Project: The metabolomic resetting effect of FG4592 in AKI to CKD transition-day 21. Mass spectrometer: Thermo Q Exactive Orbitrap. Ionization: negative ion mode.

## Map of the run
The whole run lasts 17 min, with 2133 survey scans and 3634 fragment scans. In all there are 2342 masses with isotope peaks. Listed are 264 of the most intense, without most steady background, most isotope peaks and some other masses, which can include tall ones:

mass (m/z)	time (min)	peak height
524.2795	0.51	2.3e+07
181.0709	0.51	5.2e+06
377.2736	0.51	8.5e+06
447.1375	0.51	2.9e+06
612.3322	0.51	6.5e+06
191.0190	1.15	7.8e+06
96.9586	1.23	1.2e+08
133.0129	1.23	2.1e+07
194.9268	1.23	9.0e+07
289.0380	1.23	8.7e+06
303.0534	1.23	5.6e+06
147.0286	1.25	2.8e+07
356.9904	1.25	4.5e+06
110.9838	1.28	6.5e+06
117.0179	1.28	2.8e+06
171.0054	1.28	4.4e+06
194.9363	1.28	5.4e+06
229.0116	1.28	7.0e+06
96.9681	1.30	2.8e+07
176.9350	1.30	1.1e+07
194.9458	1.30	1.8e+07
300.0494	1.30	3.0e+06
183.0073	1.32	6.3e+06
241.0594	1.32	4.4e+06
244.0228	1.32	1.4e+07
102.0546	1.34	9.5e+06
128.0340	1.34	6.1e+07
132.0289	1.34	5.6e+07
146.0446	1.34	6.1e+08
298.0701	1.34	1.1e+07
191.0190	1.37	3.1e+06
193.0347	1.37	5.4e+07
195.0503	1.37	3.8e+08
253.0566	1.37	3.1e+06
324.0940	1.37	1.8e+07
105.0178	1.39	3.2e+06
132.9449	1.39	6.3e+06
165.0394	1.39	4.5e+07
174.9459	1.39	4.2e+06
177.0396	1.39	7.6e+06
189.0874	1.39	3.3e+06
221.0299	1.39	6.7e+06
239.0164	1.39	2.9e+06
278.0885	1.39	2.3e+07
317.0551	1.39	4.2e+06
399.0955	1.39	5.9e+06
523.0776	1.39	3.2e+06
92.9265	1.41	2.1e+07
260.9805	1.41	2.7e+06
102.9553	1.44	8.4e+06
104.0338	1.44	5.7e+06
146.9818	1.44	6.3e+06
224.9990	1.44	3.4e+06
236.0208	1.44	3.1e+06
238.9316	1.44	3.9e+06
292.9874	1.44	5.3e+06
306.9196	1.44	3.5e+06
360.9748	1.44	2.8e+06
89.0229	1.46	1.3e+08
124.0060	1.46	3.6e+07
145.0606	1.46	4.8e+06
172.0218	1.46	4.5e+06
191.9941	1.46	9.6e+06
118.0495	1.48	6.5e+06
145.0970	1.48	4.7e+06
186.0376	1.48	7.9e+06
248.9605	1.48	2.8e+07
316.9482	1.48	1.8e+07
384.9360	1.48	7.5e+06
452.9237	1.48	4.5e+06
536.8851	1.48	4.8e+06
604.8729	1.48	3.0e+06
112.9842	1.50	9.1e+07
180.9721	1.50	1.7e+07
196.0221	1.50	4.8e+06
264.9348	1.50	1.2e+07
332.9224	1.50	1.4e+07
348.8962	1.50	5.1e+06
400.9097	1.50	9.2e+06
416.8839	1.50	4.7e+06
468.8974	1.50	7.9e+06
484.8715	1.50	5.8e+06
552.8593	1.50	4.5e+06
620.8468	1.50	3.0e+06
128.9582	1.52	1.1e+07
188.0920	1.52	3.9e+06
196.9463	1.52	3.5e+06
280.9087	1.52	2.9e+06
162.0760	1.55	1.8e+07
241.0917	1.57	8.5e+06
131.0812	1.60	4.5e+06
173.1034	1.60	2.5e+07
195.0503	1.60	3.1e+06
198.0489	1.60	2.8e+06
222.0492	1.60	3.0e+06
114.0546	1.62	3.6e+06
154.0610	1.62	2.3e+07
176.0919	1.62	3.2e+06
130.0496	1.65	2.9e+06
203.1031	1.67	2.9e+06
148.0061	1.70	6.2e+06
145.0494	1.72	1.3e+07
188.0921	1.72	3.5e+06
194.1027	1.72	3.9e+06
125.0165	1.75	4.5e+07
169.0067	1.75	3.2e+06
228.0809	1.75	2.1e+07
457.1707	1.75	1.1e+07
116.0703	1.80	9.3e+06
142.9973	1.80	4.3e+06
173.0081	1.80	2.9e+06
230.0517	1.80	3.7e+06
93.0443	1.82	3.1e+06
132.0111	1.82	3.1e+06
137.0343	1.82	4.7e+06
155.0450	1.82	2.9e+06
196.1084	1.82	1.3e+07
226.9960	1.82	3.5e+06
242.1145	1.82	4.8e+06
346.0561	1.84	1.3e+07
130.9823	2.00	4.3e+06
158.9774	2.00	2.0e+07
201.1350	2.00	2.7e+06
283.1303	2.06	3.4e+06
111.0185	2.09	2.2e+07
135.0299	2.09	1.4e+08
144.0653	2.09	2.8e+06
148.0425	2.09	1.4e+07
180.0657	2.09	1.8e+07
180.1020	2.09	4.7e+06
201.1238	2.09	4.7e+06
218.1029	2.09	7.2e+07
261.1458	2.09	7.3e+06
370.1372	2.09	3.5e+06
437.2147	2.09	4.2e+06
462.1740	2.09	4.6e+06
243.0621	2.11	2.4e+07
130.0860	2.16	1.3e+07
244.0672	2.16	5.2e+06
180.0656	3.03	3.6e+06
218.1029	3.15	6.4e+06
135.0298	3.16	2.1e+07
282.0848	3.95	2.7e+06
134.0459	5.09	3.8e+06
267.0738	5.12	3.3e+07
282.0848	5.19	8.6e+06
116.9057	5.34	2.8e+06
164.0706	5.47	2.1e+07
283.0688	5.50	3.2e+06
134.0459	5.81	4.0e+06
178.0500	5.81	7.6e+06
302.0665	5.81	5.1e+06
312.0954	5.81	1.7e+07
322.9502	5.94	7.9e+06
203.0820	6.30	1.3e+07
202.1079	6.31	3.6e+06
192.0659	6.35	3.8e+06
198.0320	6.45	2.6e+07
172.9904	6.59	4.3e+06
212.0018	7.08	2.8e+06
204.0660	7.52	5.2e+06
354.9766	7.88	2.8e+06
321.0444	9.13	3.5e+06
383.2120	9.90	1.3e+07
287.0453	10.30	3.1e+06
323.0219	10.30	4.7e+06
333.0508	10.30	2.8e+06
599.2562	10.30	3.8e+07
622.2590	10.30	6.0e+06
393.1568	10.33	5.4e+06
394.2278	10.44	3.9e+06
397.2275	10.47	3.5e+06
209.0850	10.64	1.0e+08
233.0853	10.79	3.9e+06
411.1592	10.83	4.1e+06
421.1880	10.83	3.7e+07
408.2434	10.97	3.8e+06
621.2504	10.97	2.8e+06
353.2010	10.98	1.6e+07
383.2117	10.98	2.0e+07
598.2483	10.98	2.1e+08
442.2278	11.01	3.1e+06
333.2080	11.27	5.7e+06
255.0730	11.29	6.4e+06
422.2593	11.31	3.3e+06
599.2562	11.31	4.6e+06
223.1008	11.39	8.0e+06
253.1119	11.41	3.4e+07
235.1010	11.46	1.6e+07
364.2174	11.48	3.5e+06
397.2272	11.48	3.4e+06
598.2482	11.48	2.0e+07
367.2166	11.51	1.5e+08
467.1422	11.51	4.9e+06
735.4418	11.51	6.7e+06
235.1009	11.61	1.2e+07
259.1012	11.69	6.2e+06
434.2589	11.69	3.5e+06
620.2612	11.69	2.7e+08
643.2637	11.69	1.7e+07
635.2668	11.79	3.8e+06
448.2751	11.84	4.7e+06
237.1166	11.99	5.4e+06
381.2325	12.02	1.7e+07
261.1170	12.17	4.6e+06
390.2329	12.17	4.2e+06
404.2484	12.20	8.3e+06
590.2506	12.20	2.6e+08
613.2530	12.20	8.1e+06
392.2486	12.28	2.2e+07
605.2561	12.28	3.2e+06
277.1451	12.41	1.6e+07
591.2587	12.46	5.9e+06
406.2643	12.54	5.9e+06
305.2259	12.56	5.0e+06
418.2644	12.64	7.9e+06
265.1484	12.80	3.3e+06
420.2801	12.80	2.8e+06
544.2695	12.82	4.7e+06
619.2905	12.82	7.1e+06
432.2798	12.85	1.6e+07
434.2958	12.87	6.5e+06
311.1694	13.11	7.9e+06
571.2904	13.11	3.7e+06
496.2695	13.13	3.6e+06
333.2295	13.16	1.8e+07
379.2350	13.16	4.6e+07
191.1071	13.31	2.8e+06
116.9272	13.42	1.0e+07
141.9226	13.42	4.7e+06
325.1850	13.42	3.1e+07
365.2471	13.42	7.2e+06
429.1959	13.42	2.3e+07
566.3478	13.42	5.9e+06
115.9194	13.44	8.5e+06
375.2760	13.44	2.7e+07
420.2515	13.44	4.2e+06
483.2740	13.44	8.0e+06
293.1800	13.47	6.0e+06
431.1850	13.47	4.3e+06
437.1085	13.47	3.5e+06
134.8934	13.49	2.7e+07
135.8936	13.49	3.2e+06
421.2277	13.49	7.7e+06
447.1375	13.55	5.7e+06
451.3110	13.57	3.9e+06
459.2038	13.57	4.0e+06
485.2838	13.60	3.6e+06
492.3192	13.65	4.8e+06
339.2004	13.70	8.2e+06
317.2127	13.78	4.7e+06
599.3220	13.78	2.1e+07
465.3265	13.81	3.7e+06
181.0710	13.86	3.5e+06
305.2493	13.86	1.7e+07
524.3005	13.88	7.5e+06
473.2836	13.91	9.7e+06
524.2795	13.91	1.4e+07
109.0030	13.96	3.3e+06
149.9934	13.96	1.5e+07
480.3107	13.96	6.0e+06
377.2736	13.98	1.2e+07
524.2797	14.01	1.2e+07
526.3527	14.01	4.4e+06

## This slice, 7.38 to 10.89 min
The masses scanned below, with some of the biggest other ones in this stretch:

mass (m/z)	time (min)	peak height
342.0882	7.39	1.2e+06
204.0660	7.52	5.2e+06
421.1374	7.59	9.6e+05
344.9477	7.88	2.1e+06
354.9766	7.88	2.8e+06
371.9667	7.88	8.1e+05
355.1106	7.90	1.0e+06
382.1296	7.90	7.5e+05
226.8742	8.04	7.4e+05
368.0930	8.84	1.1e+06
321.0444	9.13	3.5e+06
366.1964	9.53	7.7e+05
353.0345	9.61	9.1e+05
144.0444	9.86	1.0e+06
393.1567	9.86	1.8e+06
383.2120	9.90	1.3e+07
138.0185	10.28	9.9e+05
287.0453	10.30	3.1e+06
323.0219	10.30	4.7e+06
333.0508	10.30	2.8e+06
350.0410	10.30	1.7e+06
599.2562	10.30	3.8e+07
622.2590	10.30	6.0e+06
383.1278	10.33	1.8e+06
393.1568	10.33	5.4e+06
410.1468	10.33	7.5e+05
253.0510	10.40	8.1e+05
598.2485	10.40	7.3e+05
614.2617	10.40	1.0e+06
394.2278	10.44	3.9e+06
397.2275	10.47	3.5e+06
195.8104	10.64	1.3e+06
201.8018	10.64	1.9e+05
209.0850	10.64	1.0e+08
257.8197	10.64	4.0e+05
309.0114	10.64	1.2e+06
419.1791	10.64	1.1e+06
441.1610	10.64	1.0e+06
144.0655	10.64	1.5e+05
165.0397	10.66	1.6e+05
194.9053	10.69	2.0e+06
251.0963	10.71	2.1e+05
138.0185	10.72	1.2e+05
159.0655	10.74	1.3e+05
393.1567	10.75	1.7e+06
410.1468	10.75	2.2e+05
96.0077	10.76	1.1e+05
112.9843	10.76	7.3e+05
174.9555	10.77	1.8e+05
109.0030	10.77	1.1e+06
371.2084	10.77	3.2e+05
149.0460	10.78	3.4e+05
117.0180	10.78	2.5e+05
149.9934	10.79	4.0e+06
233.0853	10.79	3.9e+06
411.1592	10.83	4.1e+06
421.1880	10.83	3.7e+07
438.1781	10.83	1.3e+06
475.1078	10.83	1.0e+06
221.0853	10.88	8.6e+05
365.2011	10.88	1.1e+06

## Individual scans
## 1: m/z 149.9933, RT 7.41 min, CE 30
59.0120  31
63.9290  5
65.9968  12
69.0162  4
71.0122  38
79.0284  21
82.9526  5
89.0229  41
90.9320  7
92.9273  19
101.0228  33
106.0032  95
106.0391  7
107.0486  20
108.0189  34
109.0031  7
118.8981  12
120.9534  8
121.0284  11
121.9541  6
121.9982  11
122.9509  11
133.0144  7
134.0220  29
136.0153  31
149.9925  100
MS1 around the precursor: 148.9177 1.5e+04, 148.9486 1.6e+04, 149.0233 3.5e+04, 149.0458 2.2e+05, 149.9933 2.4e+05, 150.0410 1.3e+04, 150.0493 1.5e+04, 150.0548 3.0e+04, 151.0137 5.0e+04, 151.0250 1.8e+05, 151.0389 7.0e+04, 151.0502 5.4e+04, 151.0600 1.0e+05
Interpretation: Neutral losses: CO to 121.9982, CO2 to 106.0032. By mass alone: 89.0229 C3H5O3-, 71.0122 C3H3O2-, 59.0120 C2H3O2-.

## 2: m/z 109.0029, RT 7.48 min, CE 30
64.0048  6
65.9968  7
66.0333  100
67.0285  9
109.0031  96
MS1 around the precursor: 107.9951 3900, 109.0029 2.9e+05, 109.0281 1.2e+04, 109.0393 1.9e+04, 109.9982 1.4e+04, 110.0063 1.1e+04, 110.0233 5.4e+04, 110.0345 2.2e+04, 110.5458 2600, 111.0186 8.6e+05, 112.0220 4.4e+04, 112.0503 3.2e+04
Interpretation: Ion formula probably C4HN2O2-. Possibly formed in the source.

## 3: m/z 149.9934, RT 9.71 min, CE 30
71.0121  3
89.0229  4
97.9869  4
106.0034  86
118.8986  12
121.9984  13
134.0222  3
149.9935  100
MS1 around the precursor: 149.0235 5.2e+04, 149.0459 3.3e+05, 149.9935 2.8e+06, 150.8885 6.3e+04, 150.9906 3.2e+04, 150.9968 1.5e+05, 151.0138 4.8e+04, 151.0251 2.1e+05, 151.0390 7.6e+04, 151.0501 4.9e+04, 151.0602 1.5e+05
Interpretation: Likely formula C5HN3O3 ([M-H]-, ion C5N3O3-).
Assigned peaks:
106.0034 = C4N3O-
121.9984 = C4N3O2-
149.9935 = C5N3O3- precursor
Candidates for C5HN3O3 [M-H]-, with the chance of each:
[1,3]oxazolo[5,4-d]pyrimidine-2,5-dione, O=C1N=CC2=NC(=O)OC2=N1 (0.06)
[1,2]oxazolo[3,4-d]pyridazine-3,7-dione, O=C1N=NC=C2C(=O)ON=C12 (0.05)
not listed (0.89)

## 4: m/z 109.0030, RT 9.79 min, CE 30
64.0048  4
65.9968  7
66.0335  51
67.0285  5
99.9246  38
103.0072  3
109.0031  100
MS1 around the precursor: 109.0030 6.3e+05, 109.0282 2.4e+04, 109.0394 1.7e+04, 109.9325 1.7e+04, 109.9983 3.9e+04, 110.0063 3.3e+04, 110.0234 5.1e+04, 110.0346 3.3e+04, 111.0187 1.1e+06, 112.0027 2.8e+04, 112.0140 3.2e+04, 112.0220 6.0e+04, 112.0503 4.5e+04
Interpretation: Ion formula probably C4HN2O2-. Possibly formed in the source.

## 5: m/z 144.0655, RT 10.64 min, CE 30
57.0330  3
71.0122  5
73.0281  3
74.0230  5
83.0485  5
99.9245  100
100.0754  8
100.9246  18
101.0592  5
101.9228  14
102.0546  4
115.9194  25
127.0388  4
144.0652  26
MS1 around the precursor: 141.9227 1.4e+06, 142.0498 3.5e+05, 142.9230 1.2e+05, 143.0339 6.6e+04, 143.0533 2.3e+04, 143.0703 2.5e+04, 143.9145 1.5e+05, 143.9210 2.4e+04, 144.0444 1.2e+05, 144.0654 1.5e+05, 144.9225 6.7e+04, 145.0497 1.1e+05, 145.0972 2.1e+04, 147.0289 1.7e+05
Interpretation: Likely formula C6H11NO3 ([M-H]-, ion C6H10NO3-). Much of the strong signal is not assigned to this ion. The spectrum may be mixed.

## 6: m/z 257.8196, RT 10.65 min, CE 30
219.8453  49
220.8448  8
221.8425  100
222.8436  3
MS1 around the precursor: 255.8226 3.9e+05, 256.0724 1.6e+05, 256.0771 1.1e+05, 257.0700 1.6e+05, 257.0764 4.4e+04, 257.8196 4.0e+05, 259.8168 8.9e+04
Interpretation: Likely inorganic or metal-containing ion.

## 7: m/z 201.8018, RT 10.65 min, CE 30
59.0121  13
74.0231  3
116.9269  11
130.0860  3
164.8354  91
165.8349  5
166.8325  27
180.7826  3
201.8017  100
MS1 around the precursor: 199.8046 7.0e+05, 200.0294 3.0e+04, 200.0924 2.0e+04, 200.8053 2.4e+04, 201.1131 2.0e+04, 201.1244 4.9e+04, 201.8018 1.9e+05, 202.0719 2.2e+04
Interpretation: Likely inorganic or metal-containing ion.

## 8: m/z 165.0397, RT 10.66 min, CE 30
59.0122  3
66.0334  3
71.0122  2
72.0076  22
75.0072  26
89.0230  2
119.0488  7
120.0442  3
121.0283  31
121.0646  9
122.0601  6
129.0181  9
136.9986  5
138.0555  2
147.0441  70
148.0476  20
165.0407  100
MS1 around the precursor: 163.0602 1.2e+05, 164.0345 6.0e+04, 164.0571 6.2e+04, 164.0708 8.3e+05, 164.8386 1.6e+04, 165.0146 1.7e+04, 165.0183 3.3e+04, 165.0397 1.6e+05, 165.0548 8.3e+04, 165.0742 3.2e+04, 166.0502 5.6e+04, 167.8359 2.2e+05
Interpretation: By mass alone: 75.0072 C2H3O3-, 72.0076 C2H2NO2-. The spectrum may be mixed.

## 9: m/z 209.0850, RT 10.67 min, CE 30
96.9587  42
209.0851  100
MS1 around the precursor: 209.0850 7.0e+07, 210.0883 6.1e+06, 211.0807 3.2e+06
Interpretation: Likely formula C8H18O4S ([M-H]-, ion C8H17O4S-). Class: Organic sulfuric acids and derivatives.
Assigned peaks:
96.9587 = HO4S-
209.0851 = C8H17O4S- precursor

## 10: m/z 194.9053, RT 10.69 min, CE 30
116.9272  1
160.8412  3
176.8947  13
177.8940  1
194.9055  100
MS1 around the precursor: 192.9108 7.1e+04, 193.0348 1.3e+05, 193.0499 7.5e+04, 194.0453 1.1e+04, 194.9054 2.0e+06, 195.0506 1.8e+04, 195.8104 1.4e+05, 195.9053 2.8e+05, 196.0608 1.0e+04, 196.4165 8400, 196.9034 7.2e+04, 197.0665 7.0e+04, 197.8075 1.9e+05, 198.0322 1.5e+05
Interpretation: Likely inorganic or metal-containing ion.

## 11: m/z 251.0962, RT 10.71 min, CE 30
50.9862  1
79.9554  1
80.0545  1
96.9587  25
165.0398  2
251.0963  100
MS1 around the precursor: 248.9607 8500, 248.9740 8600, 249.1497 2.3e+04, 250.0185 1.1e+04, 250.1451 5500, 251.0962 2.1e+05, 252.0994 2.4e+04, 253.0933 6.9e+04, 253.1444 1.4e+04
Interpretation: Formula candidates: C10H19O5S-, score 0.26.

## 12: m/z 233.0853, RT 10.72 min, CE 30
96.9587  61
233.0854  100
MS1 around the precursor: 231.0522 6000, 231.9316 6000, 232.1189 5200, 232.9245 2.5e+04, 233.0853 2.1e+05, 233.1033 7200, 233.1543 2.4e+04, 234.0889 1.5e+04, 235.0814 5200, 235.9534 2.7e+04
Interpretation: Ion formula probably C10H17O4S-. This ion alone may not settle the call.
Assigned peaks:
96.9587 = HO4S-
233.0854 = C10H17O4S- precursor

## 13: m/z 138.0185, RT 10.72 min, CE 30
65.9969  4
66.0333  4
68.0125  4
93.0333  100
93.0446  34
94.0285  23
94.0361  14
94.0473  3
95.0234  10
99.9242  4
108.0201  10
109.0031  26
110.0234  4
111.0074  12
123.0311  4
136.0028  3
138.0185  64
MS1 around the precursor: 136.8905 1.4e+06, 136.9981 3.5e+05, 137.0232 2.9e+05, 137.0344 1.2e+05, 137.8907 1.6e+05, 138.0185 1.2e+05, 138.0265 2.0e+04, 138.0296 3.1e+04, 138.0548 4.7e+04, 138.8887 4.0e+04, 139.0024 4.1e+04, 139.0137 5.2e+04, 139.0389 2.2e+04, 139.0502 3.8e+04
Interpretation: Likely formula C6H5NO3 ([M-H]-, ion C6H4NO3-). The spectrum may be mixed.

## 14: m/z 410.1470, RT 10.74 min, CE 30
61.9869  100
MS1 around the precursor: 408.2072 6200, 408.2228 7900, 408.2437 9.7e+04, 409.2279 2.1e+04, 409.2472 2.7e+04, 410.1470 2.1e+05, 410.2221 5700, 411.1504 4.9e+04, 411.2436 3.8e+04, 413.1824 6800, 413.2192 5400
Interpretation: Formula candidates: C16H28NO9S-, score 0.14.

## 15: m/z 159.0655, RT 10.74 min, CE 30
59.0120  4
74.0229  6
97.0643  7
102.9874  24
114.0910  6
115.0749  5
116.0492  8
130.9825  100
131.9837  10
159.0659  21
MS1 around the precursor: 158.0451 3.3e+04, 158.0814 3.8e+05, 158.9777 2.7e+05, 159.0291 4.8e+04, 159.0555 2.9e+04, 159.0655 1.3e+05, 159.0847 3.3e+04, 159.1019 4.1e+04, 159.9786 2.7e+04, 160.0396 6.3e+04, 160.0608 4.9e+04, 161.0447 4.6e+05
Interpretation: Ion formula probably C7H11O4-. Much of the strong signal is not assigned to this ion. The spectrum may be mixed.

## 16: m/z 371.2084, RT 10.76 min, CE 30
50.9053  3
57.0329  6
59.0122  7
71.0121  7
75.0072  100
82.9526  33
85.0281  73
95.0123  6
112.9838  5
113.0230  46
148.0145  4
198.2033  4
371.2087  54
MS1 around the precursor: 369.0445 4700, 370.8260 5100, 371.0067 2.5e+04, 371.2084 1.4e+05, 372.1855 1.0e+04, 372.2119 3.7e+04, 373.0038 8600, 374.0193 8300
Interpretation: By mass alone: 75.0072 C2H3O3-, 71.0121 C3H3O2-, 59.0122 C2H3O2-, 57.0329 C3H5O-. Formula candidates: C19H31O7-, score 0.14.

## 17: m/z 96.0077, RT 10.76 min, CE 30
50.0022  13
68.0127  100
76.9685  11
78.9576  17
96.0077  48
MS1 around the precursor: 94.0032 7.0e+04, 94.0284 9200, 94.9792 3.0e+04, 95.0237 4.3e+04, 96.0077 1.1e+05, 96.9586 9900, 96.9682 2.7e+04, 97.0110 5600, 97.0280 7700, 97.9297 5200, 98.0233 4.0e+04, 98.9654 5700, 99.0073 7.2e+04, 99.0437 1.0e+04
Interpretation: Neutral losses: CO to 68.0127, CH2O2 to 50.0022. By mass alone: 68.0127 C3H2NO-.

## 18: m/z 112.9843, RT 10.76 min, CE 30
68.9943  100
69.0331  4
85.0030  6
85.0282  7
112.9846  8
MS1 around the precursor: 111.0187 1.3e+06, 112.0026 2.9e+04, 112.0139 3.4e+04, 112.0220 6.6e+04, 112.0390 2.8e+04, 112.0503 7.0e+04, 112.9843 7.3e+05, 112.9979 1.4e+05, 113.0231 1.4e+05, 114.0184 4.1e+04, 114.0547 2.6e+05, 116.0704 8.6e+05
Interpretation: Likely Trifluoroacetic acid, O=C(O)C(F)(F)F (C2HF3O2, [M-H]-). Class: Carboxylic acids and derivatives.
Assigned peaks:
68.9943 = CF3-
112.9846 = C2F3O2- precursor
Candidates for C2HF3O2 [M-H]-, with the chance of each:
Trifluoroacetic acid, O=C(O)C(F)(F)F (0.81)
not listed (0.19)

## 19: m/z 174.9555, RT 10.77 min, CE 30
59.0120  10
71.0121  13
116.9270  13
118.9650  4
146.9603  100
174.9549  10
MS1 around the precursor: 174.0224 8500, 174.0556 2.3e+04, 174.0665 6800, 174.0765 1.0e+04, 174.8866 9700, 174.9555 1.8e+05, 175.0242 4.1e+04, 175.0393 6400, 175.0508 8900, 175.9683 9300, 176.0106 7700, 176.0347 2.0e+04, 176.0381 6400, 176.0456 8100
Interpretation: Likely inorganic or metal-containing ion.

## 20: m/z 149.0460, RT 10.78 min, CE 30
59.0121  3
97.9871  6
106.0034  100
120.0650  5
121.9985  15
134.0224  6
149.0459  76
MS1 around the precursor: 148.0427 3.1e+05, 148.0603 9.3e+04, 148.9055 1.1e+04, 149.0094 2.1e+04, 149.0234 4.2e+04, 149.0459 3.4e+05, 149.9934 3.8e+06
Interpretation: Formula candidates: C6H5N4O-, score 0.87.

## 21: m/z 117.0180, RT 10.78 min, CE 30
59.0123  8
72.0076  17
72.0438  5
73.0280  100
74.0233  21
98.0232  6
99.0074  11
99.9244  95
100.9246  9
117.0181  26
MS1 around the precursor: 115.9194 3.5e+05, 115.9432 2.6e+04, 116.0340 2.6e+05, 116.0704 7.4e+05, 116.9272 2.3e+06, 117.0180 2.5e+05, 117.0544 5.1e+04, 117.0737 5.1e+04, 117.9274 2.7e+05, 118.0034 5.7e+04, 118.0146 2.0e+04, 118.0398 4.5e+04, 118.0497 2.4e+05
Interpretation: Tentatively Succinic acid, O=C(O)CCC(=O)O (C4H6O4, [M-H]-). The spectrum may be mixed.

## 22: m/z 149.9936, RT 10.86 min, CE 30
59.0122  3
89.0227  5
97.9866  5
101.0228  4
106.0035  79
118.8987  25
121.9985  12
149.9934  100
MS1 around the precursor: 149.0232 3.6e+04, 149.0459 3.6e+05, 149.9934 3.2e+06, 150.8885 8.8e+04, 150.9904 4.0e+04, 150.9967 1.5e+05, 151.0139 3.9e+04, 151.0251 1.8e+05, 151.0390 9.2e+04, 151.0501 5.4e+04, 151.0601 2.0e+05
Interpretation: Likely formula C5HN3O3 ([M-H]-, ion C5N3O3-).
Assigned peaks:
106.0035 = C4N3O-
121.9985 = C4N3O2-
149.9934 = C5N3O3- precursor
Candidates for C5HN3O3 [M-H]-, with the chance of each:
[1,3]oxazolo[5,4-d]pyrimidine-2,5-dione, O=C1N=CC2=NC(=O)OC2=N1 (0.06)
[1,2]oxazolo[3,4-d]pyridazine-3,7-dione, O=C1N=NC=C2C(=O)ON=C12 (0.05)
not listed (0.89)

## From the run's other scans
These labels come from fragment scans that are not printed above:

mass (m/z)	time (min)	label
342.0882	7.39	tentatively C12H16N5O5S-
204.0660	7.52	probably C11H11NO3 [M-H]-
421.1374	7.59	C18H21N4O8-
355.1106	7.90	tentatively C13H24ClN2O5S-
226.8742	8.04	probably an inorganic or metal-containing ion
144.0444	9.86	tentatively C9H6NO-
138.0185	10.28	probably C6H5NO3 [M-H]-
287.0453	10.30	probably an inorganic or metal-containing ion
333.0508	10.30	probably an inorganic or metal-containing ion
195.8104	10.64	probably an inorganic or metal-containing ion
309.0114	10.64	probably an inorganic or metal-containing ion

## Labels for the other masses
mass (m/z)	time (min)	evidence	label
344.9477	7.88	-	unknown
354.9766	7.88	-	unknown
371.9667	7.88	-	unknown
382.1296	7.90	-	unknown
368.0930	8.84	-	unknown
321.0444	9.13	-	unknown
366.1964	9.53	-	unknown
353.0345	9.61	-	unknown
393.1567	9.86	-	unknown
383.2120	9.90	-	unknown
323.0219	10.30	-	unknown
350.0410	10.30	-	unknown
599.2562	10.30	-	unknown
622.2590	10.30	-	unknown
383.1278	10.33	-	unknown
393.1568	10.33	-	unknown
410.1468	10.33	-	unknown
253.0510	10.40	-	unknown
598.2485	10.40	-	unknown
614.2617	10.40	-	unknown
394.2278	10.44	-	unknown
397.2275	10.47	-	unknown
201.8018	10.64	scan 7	probably an inorganic or metal-containing ion
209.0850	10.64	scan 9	probably C8H18O4S [M-H]-
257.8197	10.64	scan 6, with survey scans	probably an isotope peak of 255.8226
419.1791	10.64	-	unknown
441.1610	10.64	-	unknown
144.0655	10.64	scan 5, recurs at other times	probably C6H11NO3 [M-H]- (the spectrum may be mixed) (perhaps background, or a peak's tail)
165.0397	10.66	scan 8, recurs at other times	unknown (perhaps background, or a peak's tail)
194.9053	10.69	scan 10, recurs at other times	probably an inorganic or metal-containing ion (perhaps background, or a peak's tail)
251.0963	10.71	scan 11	unknown
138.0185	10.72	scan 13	probably C6H5NO3 [M-H]- (the spectrum may be mixed)
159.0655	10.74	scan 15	tentatively C7H11O4- (the spectrum may be mixed)
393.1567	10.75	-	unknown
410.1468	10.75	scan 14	unknown
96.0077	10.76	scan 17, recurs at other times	unknown (perhaps background, or a peak's tail)
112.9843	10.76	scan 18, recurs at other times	likely Trifluoroacetic acid, C2HF3O2 [M-H]-, usually a lab contaminant (perhaps background, or a peak's tail)
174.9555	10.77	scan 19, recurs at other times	probably an inorganic or metal-containing ion (perhaps background, or a peak's tail)
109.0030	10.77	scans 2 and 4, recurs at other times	tentatively C4HN2O2- (perhaps background, or a peak's tail)
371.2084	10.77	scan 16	unknown
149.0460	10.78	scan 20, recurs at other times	unknown (perhaps background, or a peak's tail)
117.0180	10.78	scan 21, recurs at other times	tentatively Succinic acid, C4H6O4 [M-H]- (the spectrum may be mixed) (perhaps background, or a peak's tail)
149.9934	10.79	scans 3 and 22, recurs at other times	probably C5HN3O3 [M-H]- (perhaps background, or a peak's tail)
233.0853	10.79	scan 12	tentatively C10H17O4S-
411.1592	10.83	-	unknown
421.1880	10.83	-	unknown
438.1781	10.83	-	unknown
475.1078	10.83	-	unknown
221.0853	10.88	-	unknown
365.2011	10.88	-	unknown